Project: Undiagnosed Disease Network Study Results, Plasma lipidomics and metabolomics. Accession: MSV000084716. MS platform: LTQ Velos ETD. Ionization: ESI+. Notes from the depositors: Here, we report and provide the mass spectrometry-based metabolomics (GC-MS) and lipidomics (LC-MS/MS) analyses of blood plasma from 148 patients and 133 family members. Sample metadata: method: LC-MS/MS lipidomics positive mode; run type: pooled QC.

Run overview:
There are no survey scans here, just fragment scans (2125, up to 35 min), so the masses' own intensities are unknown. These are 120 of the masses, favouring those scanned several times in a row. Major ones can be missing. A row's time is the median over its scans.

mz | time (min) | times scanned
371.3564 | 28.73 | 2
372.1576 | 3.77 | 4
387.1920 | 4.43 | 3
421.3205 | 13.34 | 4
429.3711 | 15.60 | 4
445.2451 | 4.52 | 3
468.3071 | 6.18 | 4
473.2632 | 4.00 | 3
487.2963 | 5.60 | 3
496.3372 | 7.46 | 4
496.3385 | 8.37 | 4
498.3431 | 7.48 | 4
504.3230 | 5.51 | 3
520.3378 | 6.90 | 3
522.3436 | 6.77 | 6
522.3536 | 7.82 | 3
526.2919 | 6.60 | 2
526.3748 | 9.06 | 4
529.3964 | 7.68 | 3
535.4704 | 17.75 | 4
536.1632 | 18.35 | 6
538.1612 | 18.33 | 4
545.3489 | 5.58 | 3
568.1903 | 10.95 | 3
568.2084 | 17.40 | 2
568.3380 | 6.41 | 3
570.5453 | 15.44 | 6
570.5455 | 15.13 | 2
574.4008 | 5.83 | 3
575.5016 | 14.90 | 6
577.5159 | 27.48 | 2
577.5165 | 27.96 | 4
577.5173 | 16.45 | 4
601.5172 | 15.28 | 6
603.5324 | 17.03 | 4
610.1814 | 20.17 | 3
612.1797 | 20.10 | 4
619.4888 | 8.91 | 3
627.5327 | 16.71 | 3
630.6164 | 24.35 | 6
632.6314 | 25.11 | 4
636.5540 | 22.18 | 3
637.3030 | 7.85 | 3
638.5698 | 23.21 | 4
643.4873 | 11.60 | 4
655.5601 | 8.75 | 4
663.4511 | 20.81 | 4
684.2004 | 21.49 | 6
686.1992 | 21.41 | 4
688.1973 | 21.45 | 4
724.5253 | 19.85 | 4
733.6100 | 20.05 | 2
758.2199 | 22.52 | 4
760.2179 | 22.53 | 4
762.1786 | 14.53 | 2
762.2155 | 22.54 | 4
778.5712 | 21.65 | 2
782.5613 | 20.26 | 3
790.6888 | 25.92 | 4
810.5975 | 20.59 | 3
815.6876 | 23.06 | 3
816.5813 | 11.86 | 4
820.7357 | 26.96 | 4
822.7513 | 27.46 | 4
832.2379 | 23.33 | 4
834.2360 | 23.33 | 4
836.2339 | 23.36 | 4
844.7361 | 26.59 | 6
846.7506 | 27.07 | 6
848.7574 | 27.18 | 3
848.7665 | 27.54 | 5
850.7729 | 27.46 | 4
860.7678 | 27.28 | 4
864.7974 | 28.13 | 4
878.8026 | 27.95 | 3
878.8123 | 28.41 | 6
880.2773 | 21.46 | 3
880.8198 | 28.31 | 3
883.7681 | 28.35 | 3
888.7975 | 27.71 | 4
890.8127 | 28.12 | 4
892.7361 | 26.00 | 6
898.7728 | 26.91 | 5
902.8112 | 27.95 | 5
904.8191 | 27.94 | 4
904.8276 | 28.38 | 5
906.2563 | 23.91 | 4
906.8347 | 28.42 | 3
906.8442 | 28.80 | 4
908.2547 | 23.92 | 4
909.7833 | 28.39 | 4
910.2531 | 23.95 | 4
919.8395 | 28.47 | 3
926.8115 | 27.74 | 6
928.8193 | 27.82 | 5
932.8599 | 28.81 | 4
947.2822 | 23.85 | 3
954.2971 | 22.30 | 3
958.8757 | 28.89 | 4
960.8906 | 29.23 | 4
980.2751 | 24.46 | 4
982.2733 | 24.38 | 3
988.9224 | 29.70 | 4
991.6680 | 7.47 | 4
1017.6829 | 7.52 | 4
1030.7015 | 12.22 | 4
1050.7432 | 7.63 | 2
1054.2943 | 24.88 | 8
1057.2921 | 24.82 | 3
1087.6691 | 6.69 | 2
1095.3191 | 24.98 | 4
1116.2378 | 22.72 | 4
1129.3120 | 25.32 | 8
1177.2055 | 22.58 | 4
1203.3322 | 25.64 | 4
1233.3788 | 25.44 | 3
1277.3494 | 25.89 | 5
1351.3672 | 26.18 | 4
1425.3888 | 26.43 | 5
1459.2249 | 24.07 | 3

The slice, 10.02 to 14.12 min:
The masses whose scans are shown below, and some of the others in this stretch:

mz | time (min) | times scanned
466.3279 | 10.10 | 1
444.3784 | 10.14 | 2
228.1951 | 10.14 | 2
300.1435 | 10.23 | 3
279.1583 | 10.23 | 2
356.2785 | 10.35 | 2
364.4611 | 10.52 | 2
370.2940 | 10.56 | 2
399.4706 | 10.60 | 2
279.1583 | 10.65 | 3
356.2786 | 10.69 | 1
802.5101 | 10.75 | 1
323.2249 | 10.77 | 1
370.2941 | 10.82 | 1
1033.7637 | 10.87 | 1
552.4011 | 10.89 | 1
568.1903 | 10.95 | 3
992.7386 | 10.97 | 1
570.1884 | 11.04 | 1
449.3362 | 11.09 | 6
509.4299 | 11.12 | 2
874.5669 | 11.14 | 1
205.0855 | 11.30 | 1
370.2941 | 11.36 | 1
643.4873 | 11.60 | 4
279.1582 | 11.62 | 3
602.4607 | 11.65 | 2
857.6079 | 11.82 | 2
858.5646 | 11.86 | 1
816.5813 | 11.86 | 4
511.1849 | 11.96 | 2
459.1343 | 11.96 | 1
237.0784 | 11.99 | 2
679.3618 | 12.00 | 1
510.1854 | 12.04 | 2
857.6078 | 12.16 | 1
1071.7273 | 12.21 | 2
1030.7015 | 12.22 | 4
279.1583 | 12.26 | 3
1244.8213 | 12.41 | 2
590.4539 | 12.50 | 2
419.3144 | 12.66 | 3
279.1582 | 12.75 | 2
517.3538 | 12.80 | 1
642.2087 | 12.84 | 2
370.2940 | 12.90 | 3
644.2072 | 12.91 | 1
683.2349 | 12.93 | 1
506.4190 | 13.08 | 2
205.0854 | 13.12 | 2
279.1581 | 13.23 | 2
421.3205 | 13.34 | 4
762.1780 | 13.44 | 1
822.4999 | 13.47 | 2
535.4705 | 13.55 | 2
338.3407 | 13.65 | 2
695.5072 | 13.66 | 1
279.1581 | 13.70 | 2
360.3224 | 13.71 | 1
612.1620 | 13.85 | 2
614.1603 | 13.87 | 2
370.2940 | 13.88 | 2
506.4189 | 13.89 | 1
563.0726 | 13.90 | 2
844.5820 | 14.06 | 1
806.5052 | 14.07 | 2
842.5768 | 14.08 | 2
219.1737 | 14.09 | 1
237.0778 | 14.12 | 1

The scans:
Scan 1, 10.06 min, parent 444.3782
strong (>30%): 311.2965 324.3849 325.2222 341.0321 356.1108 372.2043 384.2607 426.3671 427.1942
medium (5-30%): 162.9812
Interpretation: Reads as siloxane background ion. This scan alone may not settle the call. Confidence 0.93.

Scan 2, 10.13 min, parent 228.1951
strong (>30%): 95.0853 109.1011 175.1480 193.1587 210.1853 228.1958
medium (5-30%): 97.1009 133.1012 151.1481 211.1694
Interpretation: Ion formula C13H26NO2+; adduct and structure open. Confidence 1.00. Likely class: Fatty Acyls.
Assigned peaks: 95.0853: C7H11+; 97.1009: C7H13+; 109.1011: C8H13+; 133.1012: C10H13+; 151.1481: C11H19+ (C2H7NO2 lost); 175.1480: C13H19+ (2 H2O + NH3 lost); 193.1587: C13H21O+ (H2O + NH3 lost); 210.1853: C13H24NO+ (H2O lost); 211.1694: C13H23O2+ (NH3 lost); 228.1958: C13H26NO2+ (precursor)

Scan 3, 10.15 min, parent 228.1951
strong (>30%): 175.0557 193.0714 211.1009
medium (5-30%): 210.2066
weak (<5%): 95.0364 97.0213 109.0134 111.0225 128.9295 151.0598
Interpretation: Ion formula C13H26NO2+; adduct and structure open. This scan alone may not settle the call. Some main peaks are unassigned, so the spectrum may be mixed.

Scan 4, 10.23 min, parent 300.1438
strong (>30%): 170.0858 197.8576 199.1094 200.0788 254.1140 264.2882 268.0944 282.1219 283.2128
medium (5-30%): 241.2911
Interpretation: Not annotated.

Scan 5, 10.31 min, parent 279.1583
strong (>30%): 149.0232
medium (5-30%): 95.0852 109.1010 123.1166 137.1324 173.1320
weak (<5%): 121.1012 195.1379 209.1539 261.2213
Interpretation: Likely formula C16H22O4 ([M+H]+, ion C16H23O4+). Confidence 0.95. Likely class: Benzene and substituted derivatives.
Assigned peaks: 95.0852: C7H11+; 109.1010: C8H13+; 123.1166: C9H15+; 137.1324: C10H17+; 149.0232: C8H5O3+; 173.1320: C13H17+; 195.1379: C12H19O2+ (C4H4O2 lost)

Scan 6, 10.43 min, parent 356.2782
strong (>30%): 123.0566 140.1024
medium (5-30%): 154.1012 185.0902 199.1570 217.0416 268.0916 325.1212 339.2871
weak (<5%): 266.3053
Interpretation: Best ion formula, uncertain: C20H38NO4+. This scan alone may not settle the call. Some main peaks are unassigned, so the spectrum may be mixed.

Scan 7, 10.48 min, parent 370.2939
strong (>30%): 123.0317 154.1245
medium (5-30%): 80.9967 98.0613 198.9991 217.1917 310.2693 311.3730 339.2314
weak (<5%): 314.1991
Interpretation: Best ion formula, uncertain: C21H40NO4+. Confidence 0.80.
Assigned peaks: 80.9967: C4HO2+; 123.0317: C6H5NO2+•

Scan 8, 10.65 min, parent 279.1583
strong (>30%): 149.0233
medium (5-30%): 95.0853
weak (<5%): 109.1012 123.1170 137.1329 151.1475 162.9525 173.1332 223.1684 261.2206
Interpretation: Tentatively Dibutyl phthalate, CCCCOC(=O)c1ccccc1C(=O)OCCCC or a related isomer (C16H22O4, [M+H]+). Confidence 0.51. Likely class: Benzene and substituted derivatives.
Assigned peaks: 95.0853: C7H11+; 109.1012: C8H13+; 149.0233: C8H5O3+

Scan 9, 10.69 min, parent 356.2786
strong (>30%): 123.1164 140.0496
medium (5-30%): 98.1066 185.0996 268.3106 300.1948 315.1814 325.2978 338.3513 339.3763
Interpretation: Ion formula C20H38NO4+; adduct and structure open. Confidence 0.96.
Assigned peaks: 123.1164: C9H15+

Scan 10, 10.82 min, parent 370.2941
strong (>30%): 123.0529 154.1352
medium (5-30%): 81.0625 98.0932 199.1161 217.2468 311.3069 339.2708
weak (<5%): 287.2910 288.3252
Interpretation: Best ion formula, uncertain: C21H40NO4+. Confidence 0.77.

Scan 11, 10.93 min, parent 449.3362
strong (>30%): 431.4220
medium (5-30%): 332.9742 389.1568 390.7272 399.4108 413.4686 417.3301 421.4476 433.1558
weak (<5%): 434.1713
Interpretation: Best ion formula, uncertain: C26H45N2O4+. This scan alone may not settle the call. Some main peaks are unassigned, so the spectrum may be mixed.

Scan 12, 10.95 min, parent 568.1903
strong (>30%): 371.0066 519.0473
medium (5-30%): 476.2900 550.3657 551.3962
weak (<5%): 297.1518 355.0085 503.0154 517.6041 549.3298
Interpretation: Reads as siloxane background ion. This scan alone may not settle the call. Confidence 0.93.

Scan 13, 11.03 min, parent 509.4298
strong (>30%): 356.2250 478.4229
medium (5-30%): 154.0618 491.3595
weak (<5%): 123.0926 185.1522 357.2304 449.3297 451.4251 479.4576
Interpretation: Best ion formula, uncertain: C30H57N2O4+. This scan alone may not settle the call.

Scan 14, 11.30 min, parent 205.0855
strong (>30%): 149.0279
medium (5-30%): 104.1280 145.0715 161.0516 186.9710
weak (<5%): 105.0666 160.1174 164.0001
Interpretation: Best ion formula, uncertain: C12H13O3+. This scan alone may not settle the call. Some main peaks are unassigned, so the spectrum may be mixed.

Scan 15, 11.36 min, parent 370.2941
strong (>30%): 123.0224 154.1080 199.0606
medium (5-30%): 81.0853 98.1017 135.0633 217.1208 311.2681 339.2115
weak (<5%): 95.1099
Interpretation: Best ion formula, uncertain: C21H40NO4+. This scan alone may not settle the call.

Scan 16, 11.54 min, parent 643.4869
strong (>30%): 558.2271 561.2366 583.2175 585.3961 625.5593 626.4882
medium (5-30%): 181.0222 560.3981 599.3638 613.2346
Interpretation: Ion formula C35H67N2O8+; adduct and structure open. This ion alone may not settle the call.

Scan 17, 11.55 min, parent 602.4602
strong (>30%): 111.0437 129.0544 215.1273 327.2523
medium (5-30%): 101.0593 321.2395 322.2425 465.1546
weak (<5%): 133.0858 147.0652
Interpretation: Likely formula C33H60O8 ([M+NH4]+, ion C33H64NO8+). Confidence 0.92.
Chance of each structure for C33H60O8 [M+NH4]+: CCCCC(CC)COC(=O)CCCCC(=O)OCC(C)(C)COC(=O)CCCCC(=O)OCC(CC)CCCC (in silico): 11%; other: 89%
Assigned peaks: 101.0593: C5H9O2+; 111.0437: C6H7O2+; 129.0544: C6H9O3+; 215.1273: C11H19O4+; 327.2523: C19H35O4+

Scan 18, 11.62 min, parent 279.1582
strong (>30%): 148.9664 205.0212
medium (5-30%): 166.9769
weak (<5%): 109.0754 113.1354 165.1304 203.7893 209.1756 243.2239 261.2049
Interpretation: Ion formula C16H23O4+; adduct and structure open. This scan alone may not settle the call. Some main peaks are unassigned, so the spectrum may be mixed.

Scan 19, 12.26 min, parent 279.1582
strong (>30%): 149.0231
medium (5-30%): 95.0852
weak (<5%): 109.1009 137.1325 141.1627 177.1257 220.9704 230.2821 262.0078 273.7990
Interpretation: Likely formula C16H22O4 ([M+H]+, ion C16H23O4+). Confidence 0.94. Likely class: Benzene and substituted derivatives.
Assigned peaks: 95.0852: C7H11+; 149.0231: C8H5O3+

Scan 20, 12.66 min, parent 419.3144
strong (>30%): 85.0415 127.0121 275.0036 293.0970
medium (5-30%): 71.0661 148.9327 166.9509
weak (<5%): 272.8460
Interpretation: Ion formula C26H43O4+; adduct and structure open. This scan alone may not settle the call. Some main peaks are unassigned, so the spectrum may be mixed.

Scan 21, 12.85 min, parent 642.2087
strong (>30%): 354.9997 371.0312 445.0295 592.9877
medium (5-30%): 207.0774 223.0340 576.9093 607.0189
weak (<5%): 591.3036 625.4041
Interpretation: Reads as siloxane background ion. This scan alone may not settle the call. Confidence 0.93.

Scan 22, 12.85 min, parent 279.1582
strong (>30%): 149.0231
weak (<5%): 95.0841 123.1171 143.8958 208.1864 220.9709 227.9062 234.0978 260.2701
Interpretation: Tentatively Dibutyl phthalate, CCCCOC(=O)c1ccccc1C(=O)OCCCC or a related isomer (C16H22O4, [M+H]+). Confidence 0.52. Likely class: Benzene and substituted derivatives.
Assigned peaks: 149.0231: C8H5O3+

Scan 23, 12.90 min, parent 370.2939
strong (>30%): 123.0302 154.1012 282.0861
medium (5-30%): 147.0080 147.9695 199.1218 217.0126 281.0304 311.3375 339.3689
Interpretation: Best ion formula, uncertain: C21H40NO4+. This scan alone may not settle the call.

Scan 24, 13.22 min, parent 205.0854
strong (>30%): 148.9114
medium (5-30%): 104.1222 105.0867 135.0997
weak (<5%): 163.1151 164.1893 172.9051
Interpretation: Best ion formula, uncertain: C12H13O3+. This scan alone may not settle the call. Some main peaks are unassigned, so the spectrum may be mixed.

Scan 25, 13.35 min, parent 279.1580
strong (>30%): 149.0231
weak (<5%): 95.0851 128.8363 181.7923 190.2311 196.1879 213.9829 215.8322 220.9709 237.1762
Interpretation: Likely formula C16H22O4 ([M+H]+, ion C16H23O4+). Confidence 0.94. Likely class: Benzene and substituted derivatives.
Assigned peaks: 149.0231: C8H5O3+

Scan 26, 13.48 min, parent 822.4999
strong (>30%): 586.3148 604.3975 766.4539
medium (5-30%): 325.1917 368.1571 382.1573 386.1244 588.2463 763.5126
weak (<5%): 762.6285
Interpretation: Likely formula C48H69N3O7 ([M+Na]+, ion C48H69N3NaO7+). This scan alone may not settle the call. Confidence 0.83.
Chance of each structure for C48H69N3O7 [M+Na]+: CC(C)(C)c1cc(Cn2c(=O)n(Cc3cc(C(C)(C)C)c(O)c(C(C)(C)C)c3)c(=O)n(Cc3cc(C(C)(C)C)c(O)c(C(C)(C)CO)c3)c2=O)cc(C(C)(C)C)c1O (in silico): 5%; CC(C)(C)c1cc(Cn2c(=O)n(Cc3cc(C(C)(C)C)c(O)c(C(C)(C)C)c3)c(=O)n(C(O)c3cc(C(C)(C)C)c(O)c(C(C)(C)C)c3)c2=O)cc(C(C)(C)C)c1O (in silico): 3%; CC(C)(C)c1cc(Cn2c(=O)n(Cc3cc(C(C)(C)C)c(O)c(C(C)(C)C)c3)c(=O)n(Cc3cc(C(C)(C)C)c(O)c(C(C)(C)C)c3O)c2=O)cc(C(C)(C)C)c1O (in silico): 3%; other: 89%
Assigned peaks: 368.1571: C18H23N3NaO4+

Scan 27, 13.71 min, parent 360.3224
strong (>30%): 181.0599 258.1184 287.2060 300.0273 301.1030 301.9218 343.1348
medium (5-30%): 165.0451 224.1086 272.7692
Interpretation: Ion formula C22H43NNaO+; adduct and structure open. This ion alone may not settle the call.

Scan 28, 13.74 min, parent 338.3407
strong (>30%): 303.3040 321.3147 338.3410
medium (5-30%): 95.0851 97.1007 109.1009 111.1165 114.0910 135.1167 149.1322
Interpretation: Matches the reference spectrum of FA 22:1 amide: C22H43NO, ion [M+H]+. Belongs to fatty acid amide.
Assigned peaks: 97.1007: C7H13+; 109.1009: C8H13+; 111.1165: C8H15+; 114.0910: C6H12NO+; 135.1167: C10H15+; 149.1322: C11H17+; 303.3040: C22H39+ (H2O + NH3 lost); 321.3147: C22H41O+ (NH3 lost); 338.3410: C22H44NO+ (precursor)

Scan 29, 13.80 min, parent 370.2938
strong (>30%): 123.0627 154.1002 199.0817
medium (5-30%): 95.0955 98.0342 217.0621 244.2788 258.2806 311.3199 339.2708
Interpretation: Best ion formula, uncertain: C21H40NO4+. This scan alone may not settle the call. Some main peaks are unassigned, so the spectrum may be mixed.

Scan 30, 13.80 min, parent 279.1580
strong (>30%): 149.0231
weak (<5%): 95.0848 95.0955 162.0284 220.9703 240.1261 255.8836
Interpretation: Likely formula C16H22O4 ([M+H]+, ion C16H23O4+). Confidence 0.96. Likely class: Benzene and substituted derivatives.
Assigned peaks: 149.0231: C8H5O3+

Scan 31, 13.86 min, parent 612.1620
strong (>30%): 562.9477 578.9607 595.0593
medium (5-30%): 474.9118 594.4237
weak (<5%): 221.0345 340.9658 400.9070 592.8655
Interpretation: Reads as siloxane background ion. This scan alone may not settle the call. Confidence 0.93.

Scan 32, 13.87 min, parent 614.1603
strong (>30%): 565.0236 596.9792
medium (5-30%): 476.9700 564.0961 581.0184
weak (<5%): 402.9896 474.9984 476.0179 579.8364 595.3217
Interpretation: Reads as siloxane background ion. This scan alone may not settle the call. Confidence 0.93.

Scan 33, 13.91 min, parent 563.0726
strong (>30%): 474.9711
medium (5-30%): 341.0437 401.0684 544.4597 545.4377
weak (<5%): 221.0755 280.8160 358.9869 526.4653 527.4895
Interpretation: Reads as siloxane background ion. This scan alone may not settle the call. Confidence 0.93.

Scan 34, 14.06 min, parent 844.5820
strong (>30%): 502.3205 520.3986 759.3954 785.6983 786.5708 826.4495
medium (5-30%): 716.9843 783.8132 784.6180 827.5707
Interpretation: Best ion formula, uncertain: C49H83NO8P+. This scan alone may not settle the call.

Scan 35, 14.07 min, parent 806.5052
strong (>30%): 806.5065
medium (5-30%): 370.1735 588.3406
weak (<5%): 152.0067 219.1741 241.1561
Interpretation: Tentatively CC(C)Cc1cc(Cn2c(=O)n(Cc3cc(CC(C)C)c(O)c(C(C)(C)C)c3)c(=O)n(Cc3cc(CC(C)C)c(O)c(C(C)(C)C)c3)c2=O)cc(C(C)(C)C)c1O or a related isomer (C48H69N3O6, [M+Na]+). Confidence 0.51. Likely class: Benzene and substituted derivatives.
Assigned peaks: 152.0067: C3H3N3NaO3+; 219.1741: C15H23O+; 241.1561: C15H22NaO+; 806.5065: C48H69N3NaO6+ (precursor)

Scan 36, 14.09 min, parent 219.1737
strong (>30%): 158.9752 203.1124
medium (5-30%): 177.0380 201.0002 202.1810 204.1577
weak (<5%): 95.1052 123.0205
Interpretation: Best ion formula, uncertain: C15H23O+. This scan alone may not settle the call. Some main peaks are unassigned, so the spectrum may be mixed.

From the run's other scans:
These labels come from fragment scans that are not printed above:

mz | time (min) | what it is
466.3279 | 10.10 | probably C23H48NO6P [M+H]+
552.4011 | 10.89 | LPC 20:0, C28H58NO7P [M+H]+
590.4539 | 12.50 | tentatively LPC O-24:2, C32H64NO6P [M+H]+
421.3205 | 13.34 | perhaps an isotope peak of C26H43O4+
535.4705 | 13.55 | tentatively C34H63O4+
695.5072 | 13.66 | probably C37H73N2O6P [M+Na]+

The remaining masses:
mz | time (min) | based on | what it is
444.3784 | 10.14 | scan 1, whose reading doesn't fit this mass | no label
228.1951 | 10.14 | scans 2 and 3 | C13H26NO2+
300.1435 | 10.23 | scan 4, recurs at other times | no label (perhaps background, or a peak's tail)
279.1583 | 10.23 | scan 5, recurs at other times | probably C16H22O4 [M+H]+ (perhaps background, or a peak's tail)
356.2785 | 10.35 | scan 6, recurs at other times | tentatively C20H38NO4+ (the spectrum may be mixed) (perhaps background, or a peak's tail)
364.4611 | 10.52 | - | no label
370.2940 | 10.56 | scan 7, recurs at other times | tentatively C21H40NO4+ (perhaps background, or a peak's tail)
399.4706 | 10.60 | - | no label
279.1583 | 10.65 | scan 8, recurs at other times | tentatively Dibutyl phthalate or an isomer, C16H22O4 [M+H]+, usually a lab contaminant (perhaps background, or a peak's tail)
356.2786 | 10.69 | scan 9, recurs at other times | C20H38NO4+ (perhaps background, or a peak's tail)
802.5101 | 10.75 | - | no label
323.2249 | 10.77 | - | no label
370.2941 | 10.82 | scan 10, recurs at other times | tentatively C21H40NO4+ (perhaps background, or a peak's tail)
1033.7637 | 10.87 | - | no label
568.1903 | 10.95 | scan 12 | probably a siloxane background ion
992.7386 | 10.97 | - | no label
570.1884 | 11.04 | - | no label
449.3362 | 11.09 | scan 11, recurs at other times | tentatively C26H45N2O4+ (the spectrum may be mixed) (perhaps background, or a peak's tail)
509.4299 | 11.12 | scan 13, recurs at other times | tentatively C30H57N2O4+ (perhaps background, or a peak's tail)
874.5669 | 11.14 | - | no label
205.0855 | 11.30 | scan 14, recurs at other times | tentatively C12H13O3+ (the spectrum may be mixed) (perhaps background, or a peak's tail)
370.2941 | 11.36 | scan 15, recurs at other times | tentatively C21H40NO4+ (perhaps background, or a peak's tail)
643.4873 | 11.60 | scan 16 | probably C35H67N2O8+
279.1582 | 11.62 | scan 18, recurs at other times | probably C16H23O4+ (the spectrum may be mixed) (perhaps background, or a peak's tail)
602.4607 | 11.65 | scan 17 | probably C33H60O8 [M+NH4]+
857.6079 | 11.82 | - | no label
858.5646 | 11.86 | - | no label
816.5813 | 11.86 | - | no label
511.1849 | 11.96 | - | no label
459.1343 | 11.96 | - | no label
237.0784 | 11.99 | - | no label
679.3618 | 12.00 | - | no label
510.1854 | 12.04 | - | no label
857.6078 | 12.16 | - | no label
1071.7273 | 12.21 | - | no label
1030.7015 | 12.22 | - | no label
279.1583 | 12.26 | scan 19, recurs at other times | probably C16H22O4 [M+H]+ (perhaps background, or a peak's tail)
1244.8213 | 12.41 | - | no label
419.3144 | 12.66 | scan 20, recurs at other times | probably C26H43O4+ (the spectrum may be mixed) (perhaps background, or a peak's tail)
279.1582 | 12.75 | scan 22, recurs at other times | tentatively Dibutyl phthalate or an isomer, C16H22O4 [M+H]+, usually a lab contaminant (perhaps background, or a peak's tail)
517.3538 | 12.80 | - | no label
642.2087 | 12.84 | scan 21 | probably a siloxane background ion
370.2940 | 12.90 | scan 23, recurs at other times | tentatively C21H40NO4+ (perhaps background, or a peak's tail)
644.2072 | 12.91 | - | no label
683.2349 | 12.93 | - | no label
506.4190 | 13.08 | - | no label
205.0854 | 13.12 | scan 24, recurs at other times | tentatively C12H13O3+ (the spectrum may be mixed) (perhaps background, or a peak's tail)
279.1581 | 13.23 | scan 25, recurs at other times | probably C16H22O4 [M+H]+ (perhaps background, or a peak's tail)
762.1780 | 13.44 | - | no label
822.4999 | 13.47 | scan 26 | probably C48H69N3O7 [M+Na]+
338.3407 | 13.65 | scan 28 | putatively FA 22:1 amide, C22H43NO [M+H]+, usually a lab contaminant
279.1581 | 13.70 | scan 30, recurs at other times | probably C16H22O4 [M+H]+ (perhaps background, or a peak's tail)
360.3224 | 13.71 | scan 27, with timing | probably [M+Na]+ of the molecule that gives 338.3407 (putatively FA 22:1 amide), usually a lab contaminant
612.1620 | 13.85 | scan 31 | probably a siloxane background ion
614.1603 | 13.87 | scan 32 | probably a siloxane background ion
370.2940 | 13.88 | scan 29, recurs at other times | tentatively C21H40NO4+ (the spectrum may be mixed) (perhaps background, or a peak's tail)
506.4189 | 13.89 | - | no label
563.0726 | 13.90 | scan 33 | probably a siloxane background ion
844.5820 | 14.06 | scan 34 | tentatively C49H83NO8P+
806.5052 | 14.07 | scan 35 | tentatively CC(C)Cc1cc(Cn2c(=O)n(Cc3cc(CC(C)C)c(O)c(C(C)(C)C)c3)c(=O)n(Cc3cc(CC(C)C)c(O)c(C(C)(C)C)c3)c2=O)cc(C(C)(C)C)c1O or an isomer, C48H69N3O6 [M+Na]+, usually a lab contaminant
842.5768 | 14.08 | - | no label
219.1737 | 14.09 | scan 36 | tentatively C15H23O+ (the spectrum may be mixed)
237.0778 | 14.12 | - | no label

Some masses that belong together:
- At 13.65 min, 2 masses probably come from one molecule, putatively FA 22:1 amide (C22H43NO), usually a lab contaminant: 338.3407 [M+H]+ and 360.3224 [M+Na]+.